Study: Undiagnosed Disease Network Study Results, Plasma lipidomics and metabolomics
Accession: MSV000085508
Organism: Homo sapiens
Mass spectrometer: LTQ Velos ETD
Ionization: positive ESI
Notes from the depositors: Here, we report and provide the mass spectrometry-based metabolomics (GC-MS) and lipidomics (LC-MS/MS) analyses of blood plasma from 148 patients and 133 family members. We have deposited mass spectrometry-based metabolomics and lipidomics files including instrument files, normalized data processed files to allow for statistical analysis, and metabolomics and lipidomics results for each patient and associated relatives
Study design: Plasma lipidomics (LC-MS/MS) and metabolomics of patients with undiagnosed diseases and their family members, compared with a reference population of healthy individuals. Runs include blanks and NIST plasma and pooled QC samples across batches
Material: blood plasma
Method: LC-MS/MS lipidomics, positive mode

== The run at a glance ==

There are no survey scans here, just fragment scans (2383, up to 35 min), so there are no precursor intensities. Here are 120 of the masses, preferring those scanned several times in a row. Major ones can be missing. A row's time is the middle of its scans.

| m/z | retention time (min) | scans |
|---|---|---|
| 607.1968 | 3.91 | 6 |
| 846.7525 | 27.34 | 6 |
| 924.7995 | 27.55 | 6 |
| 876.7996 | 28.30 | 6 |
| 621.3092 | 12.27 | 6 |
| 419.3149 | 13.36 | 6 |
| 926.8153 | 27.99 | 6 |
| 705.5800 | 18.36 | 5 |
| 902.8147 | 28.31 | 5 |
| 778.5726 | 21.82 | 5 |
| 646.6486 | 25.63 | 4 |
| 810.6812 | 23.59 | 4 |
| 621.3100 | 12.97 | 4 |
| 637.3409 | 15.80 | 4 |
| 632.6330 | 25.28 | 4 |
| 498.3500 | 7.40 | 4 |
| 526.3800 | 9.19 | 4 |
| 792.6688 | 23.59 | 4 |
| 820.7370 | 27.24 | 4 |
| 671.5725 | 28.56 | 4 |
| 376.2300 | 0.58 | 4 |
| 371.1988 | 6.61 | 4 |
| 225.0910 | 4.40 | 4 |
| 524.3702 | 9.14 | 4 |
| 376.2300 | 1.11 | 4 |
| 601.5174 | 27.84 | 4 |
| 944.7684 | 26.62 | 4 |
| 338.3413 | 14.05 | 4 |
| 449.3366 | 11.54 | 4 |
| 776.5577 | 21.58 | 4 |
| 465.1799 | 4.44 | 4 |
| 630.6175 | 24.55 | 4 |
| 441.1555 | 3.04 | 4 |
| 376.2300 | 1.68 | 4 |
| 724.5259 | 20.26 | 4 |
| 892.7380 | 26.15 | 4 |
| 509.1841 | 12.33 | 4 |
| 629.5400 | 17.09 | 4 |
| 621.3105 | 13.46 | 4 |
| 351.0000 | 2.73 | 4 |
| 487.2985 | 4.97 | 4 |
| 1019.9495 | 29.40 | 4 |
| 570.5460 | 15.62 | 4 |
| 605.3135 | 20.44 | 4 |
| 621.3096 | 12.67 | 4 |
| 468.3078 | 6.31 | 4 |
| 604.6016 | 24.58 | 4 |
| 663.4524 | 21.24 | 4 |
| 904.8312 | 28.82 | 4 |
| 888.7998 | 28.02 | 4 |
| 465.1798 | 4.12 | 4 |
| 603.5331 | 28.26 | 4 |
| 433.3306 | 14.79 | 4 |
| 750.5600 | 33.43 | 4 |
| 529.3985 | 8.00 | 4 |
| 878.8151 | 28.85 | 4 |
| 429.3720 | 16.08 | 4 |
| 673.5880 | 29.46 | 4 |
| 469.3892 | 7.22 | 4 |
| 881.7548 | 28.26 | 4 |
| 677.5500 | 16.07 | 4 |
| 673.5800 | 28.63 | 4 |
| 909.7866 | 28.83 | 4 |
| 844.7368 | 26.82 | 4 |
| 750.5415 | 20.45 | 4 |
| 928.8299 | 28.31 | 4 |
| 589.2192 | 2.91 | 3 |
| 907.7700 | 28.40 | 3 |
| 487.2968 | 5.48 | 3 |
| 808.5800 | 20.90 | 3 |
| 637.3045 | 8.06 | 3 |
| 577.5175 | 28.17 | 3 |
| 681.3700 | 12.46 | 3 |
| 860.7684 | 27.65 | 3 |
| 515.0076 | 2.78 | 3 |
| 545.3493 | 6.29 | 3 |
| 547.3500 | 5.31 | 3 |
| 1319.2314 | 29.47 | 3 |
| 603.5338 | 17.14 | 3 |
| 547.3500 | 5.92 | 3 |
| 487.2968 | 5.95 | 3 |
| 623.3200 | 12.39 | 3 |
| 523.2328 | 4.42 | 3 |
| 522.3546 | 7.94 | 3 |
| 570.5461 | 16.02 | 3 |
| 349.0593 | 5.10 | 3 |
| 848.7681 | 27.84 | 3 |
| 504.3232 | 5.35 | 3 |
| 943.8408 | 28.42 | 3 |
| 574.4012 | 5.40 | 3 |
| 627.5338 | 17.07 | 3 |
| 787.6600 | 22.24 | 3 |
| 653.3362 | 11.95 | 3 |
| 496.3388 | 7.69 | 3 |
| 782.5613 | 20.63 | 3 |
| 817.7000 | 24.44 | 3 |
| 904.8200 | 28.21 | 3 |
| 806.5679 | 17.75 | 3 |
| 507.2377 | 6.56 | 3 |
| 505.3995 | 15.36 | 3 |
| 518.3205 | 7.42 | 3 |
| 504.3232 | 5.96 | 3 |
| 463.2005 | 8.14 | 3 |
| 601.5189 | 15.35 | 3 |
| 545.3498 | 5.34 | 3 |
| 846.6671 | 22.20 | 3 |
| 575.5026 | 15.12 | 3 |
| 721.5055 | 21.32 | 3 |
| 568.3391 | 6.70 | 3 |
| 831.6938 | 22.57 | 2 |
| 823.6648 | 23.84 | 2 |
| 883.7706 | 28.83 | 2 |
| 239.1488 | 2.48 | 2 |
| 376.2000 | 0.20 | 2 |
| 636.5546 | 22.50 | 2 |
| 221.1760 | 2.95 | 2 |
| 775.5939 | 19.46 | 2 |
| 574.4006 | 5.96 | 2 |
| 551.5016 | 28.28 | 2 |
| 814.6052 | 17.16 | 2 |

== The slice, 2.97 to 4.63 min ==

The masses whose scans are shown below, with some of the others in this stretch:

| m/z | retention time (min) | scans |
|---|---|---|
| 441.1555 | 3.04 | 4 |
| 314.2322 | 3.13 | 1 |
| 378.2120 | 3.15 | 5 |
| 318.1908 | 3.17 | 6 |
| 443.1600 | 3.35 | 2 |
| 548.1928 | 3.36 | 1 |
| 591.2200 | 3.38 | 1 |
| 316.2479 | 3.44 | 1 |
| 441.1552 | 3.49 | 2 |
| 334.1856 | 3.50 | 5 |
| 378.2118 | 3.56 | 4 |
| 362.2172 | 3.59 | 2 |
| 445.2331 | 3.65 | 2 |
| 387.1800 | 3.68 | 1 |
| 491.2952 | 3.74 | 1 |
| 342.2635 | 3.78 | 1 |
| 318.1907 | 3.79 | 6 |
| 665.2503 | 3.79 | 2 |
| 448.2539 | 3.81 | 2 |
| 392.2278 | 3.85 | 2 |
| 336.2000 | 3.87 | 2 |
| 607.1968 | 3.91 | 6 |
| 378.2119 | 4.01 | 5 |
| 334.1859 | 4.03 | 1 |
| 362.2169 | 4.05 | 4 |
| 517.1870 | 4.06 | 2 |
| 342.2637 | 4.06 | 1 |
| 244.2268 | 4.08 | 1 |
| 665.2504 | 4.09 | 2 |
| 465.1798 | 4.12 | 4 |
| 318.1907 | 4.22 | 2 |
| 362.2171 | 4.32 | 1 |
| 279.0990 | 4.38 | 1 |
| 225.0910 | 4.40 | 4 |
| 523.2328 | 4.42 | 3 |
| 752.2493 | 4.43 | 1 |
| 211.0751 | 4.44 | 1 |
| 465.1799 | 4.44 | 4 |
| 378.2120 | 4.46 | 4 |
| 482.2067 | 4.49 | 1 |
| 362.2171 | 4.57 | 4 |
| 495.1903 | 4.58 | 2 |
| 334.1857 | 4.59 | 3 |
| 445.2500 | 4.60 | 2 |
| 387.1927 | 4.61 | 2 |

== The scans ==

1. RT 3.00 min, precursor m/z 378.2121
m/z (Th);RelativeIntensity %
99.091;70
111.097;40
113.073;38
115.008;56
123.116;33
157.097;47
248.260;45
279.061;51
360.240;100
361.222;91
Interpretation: Low-mass fragments fit 123.116 C9H15+. No confident formula. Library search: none.

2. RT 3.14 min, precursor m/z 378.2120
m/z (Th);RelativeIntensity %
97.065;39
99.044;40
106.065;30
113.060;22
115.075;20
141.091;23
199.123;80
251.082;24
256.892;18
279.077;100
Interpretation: Low-mass fragments fit 141.091 C8H13O2+, 115.075 C6H11O2+, 113.060 C6H9O2+, 106.065 C7H8N+, 99.044 C5H7O2+. No confident formula. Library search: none.

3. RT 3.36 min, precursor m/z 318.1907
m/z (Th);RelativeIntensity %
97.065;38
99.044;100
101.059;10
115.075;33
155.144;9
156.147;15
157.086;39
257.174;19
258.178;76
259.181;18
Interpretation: Ion C15H28NO6+, likely [M+NH4]+ of C15H24O6; structure open.
Fragment ions: 97.065: C6H9O+; 99.044: C5H7O2+; 101.059: C5H9O2+; 115.075: C6H11O2+; 155.144: C10H19O+; 157.086: C8H13O3+; 257.174: C14H25O4+

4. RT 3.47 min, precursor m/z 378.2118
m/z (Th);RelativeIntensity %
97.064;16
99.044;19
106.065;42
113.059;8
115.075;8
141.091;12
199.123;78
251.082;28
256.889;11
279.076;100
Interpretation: Ion formula probably C17H32NO8+. A better scan would help confirm this. Some main peaks are unassigned, so the spectrum may be mixed.

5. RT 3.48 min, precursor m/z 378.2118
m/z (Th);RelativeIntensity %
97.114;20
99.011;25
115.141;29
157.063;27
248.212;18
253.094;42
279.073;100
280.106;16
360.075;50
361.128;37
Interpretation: Ion formula probably C17H32NO8+. A better scan would help confirm this. Some main peaks are unassigned, so the spectrum may be mixed.

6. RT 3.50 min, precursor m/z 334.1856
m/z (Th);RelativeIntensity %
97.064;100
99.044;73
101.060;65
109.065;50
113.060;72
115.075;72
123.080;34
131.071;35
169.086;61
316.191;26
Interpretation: Ion C15H28NO7+, likely [M+NH4]+ of C15H24O7; structure open. A better scan would help confirm this.
Fragment ions: 97.064: C6H9O+; 99.044: C5H7O2+; 101.060: C5H9O2+; 109.065: C7H9O+; 113.060: C6H9O2+; 115.075: C6H11O2+; 123.080: C8H11O+; 131.071: C6H11O3+; 169.086: C9H13O3+

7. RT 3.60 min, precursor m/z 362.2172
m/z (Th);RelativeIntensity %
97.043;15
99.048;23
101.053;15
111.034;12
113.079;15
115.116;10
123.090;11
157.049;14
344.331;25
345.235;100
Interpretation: Composition C17H32NO7+; not identified further. A better scan would help confirm this. Some main peaks are unassigned, so the spectrum may be mixed.

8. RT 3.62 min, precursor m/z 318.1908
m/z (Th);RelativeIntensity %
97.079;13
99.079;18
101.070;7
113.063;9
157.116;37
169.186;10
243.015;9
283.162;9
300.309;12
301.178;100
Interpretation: Composition C15H28NO6+; not identified further. A better scan would help confirm this. Some main peaks are unassigned, so the spectrum may be mixed.

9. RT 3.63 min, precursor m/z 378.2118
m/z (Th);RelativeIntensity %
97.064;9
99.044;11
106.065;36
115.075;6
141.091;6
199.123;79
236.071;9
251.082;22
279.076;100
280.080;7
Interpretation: Low-mass fragments fit 141.091 C8H13O2+, 115.075 C6H11O2+, 106.065 C7H8N+, 99.044 C5H7O2+. No confident formula. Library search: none.

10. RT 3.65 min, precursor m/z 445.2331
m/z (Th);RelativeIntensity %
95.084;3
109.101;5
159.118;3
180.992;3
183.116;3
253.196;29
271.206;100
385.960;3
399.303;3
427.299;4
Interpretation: Ion formula probably C24H33N2O6+. A better scan would help confirm this.
Fragment ions: 109.101: C8H13+; 253.196: C19H25+; 271.206: C19H27O+

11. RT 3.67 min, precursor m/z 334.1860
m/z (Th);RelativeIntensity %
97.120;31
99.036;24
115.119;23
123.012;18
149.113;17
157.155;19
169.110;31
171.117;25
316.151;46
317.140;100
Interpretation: Composition C15H28NO7+; not identified further. A better scan would help confirm this. Some main peaks are unassigned, so the spectrum may be mixed.

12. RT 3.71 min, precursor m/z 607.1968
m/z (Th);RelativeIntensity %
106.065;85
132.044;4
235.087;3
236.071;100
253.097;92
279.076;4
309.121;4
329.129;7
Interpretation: Ranked ion formulas (unconfirmed): C24H35N2O16+, score 0.60. If C24H35N2O16+: peaks explained: 329.129 C21H17N2O2+, 279.076 C16H11N2O3+, 253.097 C15H13N2O2+, 236.071 C15H10NO2+, 132.044 C8H6NO+, 106.065 C7H8N+. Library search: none.

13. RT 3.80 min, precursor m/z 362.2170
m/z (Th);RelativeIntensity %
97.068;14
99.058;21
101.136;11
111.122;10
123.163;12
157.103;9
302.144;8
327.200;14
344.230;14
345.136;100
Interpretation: Composition C17H32NO7+; not identified further. A better scan would help confirm this. Some main peaks are unassigned, so the spectrum may be mixed.

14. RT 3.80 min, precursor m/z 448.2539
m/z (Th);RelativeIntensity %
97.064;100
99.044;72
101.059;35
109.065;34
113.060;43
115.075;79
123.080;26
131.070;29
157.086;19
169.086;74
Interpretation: Ion formula probably C21H38NO9+.
Fragment ions: 97.064: C6H9O+; 99.044: C5H7O2+; 101.059: C5H9O2+; 109.065: C7H9O+; 113.060: C6H9O2+; 115.075: C6H11O2+; 123.080: C8H11O+; 131.070: C6H11O3+; 157.086: C8H13O3+; 169.086: C9H13O3+

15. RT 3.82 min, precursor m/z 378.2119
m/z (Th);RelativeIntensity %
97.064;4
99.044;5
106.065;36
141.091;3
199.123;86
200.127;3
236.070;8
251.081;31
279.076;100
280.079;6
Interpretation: Ion formula probably C17H32NO8+. This spectrum alone may not be enough to confirm it. Some main peaks are unassigned, so the spectrum may be mixed.

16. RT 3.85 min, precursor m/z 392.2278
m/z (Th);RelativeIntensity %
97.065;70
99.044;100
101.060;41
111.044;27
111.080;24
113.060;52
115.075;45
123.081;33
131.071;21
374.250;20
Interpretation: Ion formula probably C18H34NO8+.
Fragment ions: 97.065: C6H9O+; 99.044: C5H7O2+; 101.060: C5H9O2+; 111.044: C6H7O2+; 111.080: C7H11O+; 113.060: C6H9O2+; 115.075: C6H11O2+; 123.081: C8H11O+; 131.071: C6H11O3+

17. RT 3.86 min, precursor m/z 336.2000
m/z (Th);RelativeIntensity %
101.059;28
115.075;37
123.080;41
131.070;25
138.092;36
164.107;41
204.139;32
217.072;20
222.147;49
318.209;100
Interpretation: Ion formula probably C15H30NO7+. This spectrum alone may not be enough to confirm it.
Fragment ions: 101.059: C5H9O2+; 115.075: C6H11O2+; 123.080: C8H11O+; 131.070: C6H11O3+; 164.107: C10H14NO+; 204.139: C13H18NO+

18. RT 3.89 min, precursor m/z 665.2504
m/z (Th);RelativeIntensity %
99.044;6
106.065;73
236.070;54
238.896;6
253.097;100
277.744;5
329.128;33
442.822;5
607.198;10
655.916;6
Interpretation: Low-mass fragments fit 106.065 C7H8N+, 99.044 C5H7O2+. Ranked ion formulas (unconfirmed): C26H41N4O16+, score 0.22; C35H41N2O9S+, score 0.10. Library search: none.

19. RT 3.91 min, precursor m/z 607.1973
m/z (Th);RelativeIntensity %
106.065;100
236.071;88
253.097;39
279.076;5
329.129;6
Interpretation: Ranked ion formulas (unconfirmed): C24H35N2O16+, score 0.68. If C24H35N2O16+: fragments: 329.129 C21H17N2O2+, 279.076 C16H11N2O3+, 253.097 C15H13N2O2+, 236.071 C15H10NO2+, 106.065 C7H8N+. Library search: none.

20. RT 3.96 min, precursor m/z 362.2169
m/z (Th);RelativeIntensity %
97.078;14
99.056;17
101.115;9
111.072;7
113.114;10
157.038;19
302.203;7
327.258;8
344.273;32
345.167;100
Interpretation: Composition C17H32NO7+; not identified further. A better scan would help confirm this. Some main peaks are unassigned, so the spectrum may be mixed.

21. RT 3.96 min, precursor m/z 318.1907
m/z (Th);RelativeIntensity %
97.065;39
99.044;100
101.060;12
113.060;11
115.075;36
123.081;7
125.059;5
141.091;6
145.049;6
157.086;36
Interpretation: Ion C15H28NO6+, likely [M+NH4]+ of C15H24O6; structure open.
Fragment ions: 97.065: C6H9O+; 99.044: C5H7O2+; 101.060: C5H9O2+; 113.060: C6H9O2+; 115.075: C6H11O2+; 123.081: C8H11O+; 125.059: C7H9O2+; 141.091: C8H13O2+; 145.049: C6H9O4+; 157.086: C8H13O3+
Ranked candidates for C15H24O6 [M+NH4]+: CC=COC1C(C2COC(C)(C)O2)OC2OC(C)(C)OC21 (11%); none of these (89%)

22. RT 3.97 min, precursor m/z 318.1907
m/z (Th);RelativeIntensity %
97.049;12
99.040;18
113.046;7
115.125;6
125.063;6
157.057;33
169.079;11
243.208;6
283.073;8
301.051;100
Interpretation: Ion formula probably C15H28NO6+. A better scan would help confirm this. Some main peaks are unassigned, so the spectrum may be mixed.

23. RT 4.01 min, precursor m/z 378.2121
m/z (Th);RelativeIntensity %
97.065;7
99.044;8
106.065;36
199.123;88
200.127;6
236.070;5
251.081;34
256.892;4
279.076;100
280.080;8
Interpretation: Low-mass fragments fit 106.065 C7H8N+, 97.065 C6H9O+. No confident formula. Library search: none.

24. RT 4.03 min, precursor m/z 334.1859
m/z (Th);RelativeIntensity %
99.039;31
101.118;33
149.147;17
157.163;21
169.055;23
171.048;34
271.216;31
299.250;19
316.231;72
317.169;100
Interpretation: Composition C15H28NO7+; not identified further. A better scan would help confirm this. Some main peaks are unassigned, so the spectrum may be mixed.

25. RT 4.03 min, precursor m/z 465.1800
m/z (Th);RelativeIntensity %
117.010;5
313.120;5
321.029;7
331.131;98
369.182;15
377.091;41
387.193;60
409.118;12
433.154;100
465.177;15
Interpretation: Mass differences fit CH4O to 433.154, C4H8 to 409.118. Ranked ion formulas (unconfirmed): C20H35O8P2+, score 0.52. The first would be C20H34O8P2 as [M+H]+. If C20H35O8P2+: peaks explained: 433.154 C19H31O7P2+, 409.118 C16H27O8P2+, 377.091 C15H23O7P2+, 369.182 C19H30O5P+, 321.029 C11H15O7P2+, 313.120 C15H22O5P+. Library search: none.

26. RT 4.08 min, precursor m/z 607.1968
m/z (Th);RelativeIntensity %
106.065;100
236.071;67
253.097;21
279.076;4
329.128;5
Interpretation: Ranked ion formulas (unconfirmed): C24H35N2O16+, score 0.64. If C24H35N2O16+: fragment formulas: 329.128 C21H17N2O2+, 279.076 C16H11N2O3+, 253.097 C15H13N2O2+, 236.071 C15H10NO2+, 106.065 C7H8N+. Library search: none.

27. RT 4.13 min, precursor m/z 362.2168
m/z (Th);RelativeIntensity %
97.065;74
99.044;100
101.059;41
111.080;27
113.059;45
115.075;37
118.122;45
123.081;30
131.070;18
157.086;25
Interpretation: Composition C17H32NO7+; not identified further. A better scan would help confirm this.
Fragment ions: 97.065: C6H9O+; 99.044: C5H7O2+; 101.059: C5H9O2+; 111.080: C7H11O+; 113.059: C6H9O2+; 115.075: C6H11O2+; 123.081: C8H11O+; 131.070: C6H11O3+; 157.086: C8H13O3+

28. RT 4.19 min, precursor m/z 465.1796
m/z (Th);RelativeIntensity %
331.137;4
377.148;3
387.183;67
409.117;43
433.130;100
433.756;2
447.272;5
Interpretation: Mass differences fit C4H8 to 409.117. Ranked ion formulas (unconfirmed): C29H25N2O4+, score 0.28; C21H29N4O6S+, score 0.24. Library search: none.

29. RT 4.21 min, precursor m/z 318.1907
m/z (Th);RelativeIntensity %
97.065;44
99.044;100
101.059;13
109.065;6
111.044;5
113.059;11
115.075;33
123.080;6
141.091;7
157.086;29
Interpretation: Ion C15H28NO6+, likely [M+NH4]+ of C15H24O6; structure open.
Fragment ions: 97.065: C6H9O+; 99.044: C5H7O2+; 101.059: C5H9O2+; 109.065: C7H9O+; 111.044: C6H7O2+; 113.059: C6H9O2+; 115.075: C6H11O2+; 123.080: C8H11O+; 141.091: C8H13O2+; 157.086: C8H13O3+
Ranked candidates for C15H24O6 [M+NH4]+: CC=COC1C(C2COC(C)(C)O2)OC2OC(C)(C)OC21 (11%); none of these (89%)

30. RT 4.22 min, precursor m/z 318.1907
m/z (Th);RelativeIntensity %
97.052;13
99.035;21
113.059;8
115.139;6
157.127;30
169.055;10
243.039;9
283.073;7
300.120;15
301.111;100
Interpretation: Composition C15H28NO6+; not identified further. A better scan would help confirm this. Some main peaks are unassigned, so the spectrum may be mixed.

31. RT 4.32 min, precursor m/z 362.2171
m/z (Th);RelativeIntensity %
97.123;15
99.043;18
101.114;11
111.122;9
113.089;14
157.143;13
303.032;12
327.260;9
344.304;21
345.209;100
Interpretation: Composition C17H32NO7+; not identified further. A better scan would help confirm this. Some main peaks are unassigned, so the spectrum may be mixed.

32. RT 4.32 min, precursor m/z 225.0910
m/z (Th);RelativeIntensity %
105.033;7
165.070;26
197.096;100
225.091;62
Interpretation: [M+H-H2O]+ of C15H14O3; best candidate, uncertain: methyl 2-hydroxy-2,2-diphenylacetate, COC(=O)C(O)(c1ccccc1)c1ccccc1.
Fragment ions: 105.033: C7H5O+; 165.070: C13H9+; 197.096: C14H13O+; 225.091: C15H13O2+ precursor
Ranked candidates for C15H14O3 [M+H-H2O]+: methyl 2-hydroxy-2,2-diphenylacetate, COC(=O)C(O)(c1ccccc1)c1ccccc1 (69%); none of these (31%)

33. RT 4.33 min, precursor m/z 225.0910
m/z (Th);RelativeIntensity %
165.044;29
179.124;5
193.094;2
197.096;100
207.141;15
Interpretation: [M+H-H2O]+ of C15H14O3; best candidate, uncertain: methyl 2-hydroxy-2,2-diphenylacetate, COC(=O)C(O)(c1ccccc1)c1ccccc1. A better scan would help confirm this.
Fragment ions: 197.096: C14H13O+
Ranked candidates for C15H14O3 [M+H-H2O]+: methyl 2-hydroxy-2,2-diphenylacetate, COC(=O)C(O)(c1ccccc1)c1ccccc1 (63%); none of these (37%)

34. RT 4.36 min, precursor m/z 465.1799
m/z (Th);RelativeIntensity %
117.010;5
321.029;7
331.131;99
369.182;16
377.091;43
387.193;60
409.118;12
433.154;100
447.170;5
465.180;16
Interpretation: Mass differences fit CH4O to 433.154, C4H8 to 409.118. Ranked ion formulas (unconfirmed): C20H35O8P2+, score 0.54. The first would be C20H34O8P2 as [M+H]+. If C20H35O8P2+: fragment formulas: 447.170 C20H33O7P2+, 433.154 C19H31O7P2+, 409.118 C16H27O8P2+, 377.091 C15H23O7P2+, 369.182 C19H30O5P+, 321.029 C11H15O7P2+. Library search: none.

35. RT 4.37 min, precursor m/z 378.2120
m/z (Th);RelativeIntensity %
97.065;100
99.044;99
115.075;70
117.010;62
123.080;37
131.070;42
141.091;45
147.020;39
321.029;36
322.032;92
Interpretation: Ion formula probably C17H32NO8+. This spectrum alone may not be enough to confirm it.
Fragment ions: 97.065: C6H9O+; 99.044: C5H7O2+; 115.075: C6H11O2+; 123.080: C8H11O+; 131.070: C6H11O3+; 141.091: C8H13O2+

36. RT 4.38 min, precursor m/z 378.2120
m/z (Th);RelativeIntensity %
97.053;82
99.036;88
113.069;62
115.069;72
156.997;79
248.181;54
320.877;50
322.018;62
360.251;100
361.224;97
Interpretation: No confident formula. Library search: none.

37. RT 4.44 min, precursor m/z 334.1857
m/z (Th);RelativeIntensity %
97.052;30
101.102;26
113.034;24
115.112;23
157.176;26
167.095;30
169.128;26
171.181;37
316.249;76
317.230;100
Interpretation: Composition C15H28NO7+; not identified further. A better scan would help confirm this. Some main peaks are unassigned, so the spectrum may be mixed.

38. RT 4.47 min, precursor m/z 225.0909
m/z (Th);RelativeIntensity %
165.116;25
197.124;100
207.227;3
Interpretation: Composition C15H13O2+; not identified further. A better scan would help confirm this. Some main peaks are unassigned, so the spectrum may be mixed.

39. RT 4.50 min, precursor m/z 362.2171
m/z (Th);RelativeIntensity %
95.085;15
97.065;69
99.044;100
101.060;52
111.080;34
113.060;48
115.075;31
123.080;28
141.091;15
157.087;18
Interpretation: Ion C17H32NO7+, likely [M+NH4]+ of C17H28O7; structure open.
Fragment ions: 95.085: C7H11+; 97.065: C6H9O+; 99.044: C5H7O2+; 101.060: C5H9O2+; 111.080: C7H11O+; 113.060: C6H9O2+; 115.075: C6H11O2+; 123.080: C8H11O+; 141.091: C8H13O2+; 157.087: C8H13O3+

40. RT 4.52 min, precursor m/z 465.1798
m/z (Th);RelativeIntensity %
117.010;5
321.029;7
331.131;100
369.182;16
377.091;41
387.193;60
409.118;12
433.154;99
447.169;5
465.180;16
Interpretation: Mass differences fit CH4O to 433.154, C4H8 to 409.118. Ranked ion formulas (unconfirmed): C20H35O8P2+, score 0.60. The first would be C20H34O8P2 as [M+H]+. If C20H35O8P2+: assigned product ions: 447.169 C20H33O7P2+, 433.154 C19H31O7P2+, 409.118 C16H27O8P2+, 377.091 C15H23O7P2+, 369.182 C19H30O5P+, 321.029 C11H15O7P2+. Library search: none.

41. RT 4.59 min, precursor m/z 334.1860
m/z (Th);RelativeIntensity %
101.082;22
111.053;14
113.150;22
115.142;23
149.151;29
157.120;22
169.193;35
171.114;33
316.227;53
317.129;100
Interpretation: Composition C15H28NO7+; not identified further. A better scan would help confirm this. Some main peaks are unassigned, so the spectrum may be mixed.

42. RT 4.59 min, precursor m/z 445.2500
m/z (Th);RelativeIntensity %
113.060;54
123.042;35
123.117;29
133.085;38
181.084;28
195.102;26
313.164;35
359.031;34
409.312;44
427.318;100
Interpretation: Low-mass fragments fit 123.117 C9H15+, 113.060 C6H9O2+. No confident formula. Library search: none.

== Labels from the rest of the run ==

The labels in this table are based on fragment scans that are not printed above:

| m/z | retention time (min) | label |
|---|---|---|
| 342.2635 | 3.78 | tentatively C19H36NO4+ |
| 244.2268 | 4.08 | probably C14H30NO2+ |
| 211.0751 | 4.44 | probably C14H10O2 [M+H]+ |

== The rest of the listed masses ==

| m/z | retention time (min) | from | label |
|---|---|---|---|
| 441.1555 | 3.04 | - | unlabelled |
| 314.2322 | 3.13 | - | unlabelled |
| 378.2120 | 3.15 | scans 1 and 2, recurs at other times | unlabelled (perhaps background, or a peak's tail) |
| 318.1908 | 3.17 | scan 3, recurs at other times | probably C15H24O6 [M+NH4]+ (perhaps background, or a peak's tail) |
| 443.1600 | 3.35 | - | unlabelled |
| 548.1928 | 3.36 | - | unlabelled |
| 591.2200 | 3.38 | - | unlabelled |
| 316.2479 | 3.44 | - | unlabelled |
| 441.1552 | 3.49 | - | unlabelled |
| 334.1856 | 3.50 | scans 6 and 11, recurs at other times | probably C15H24O7 [M+NH4]+ (perhaps background, or a peak's tail) |
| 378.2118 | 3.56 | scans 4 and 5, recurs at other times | tentatively C17H32NO8+ (the spectrum may be mixed) (perhaps background, or a peak's tail) |
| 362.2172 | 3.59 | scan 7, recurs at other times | probably C17H32NO7+ (the spectrum may be mixed) (perhaps background, or a peak's tail) |
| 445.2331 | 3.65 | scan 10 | tentatively C24H33N2O6+ |
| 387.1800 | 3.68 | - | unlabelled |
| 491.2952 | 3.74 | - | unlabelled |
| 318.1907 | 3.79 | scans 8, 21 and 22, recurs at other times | probably C15H24O6 [M+NH4]+ (perhaps background, or a peak's tail) |
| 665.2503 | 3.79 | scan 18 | unlabelled |
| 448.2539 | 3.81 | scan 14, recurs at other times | tentatively C21H38NO9+ (perhaps background, or a peak's tail) |
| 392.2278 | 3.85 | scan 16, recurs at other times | tentatively C18H34NO8+ (perhaps background, or a peak's tail) |
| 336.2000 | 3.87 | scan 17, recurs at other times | tentatively C15H30NO7+ (perhaps background, or a peak's tail) |
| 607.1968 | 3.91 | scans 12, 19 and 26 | unlabelled |
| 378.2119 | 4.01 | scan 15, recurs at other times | tentatively C17H32NO8+ (the spectrum may be mixed) (perhaps background, or a peak's tail) |
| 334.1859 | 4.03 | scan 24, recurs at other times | probably C15H28NO7+ (the spectrum may be mixed) (perhaps background, or a peak's tail) |
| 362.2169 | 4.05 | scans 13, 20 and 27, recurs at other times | probably C17H32NO7+ (the spectrum may be mixed) (perhaps background, or a peak's tail) |
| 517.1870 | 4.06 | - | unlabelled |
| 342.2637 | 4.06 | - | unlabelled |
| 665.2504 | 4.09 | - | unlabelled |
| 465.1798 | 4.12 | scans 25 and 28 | unlabelled |
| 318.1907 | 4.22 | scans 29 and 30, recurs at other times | probably C15H24O6 [M+NH4]+ (perhaps background, or a peak's tail) |
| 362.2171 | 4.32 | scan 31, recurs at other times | probably C17H32NO7+ (the spectrum may be mixed) (perhaps background, or a peak's tail) |
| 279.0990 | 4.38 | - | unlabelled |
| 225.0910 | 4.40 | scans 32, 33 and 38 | tentatively methyl 2-hydroxy-2,2-diphenylacetate, C15H14O3 [M+H-H2O]+ |
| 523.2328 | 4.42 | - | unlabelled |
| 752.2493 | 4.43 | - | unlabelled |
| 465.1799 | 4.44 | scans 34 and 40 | unlabelled |
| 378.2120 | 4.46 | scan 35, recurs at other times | tentatively C17H32NO8+ (perhaps background, or a peak's tail) |
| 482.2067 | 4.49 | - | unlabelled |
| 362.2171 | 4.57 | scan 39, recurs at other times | probably C17H28O7 [M+NH4]+ (perhaps background, or a peak's tail) |
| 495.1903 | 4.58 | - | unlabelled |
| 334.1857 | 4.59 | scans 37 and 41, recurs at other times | probably C15H28NO7+ (the spectrum may be mixed) (perhaps background, or a peak's tail) |
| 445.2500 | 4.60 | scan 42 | unlabelled |
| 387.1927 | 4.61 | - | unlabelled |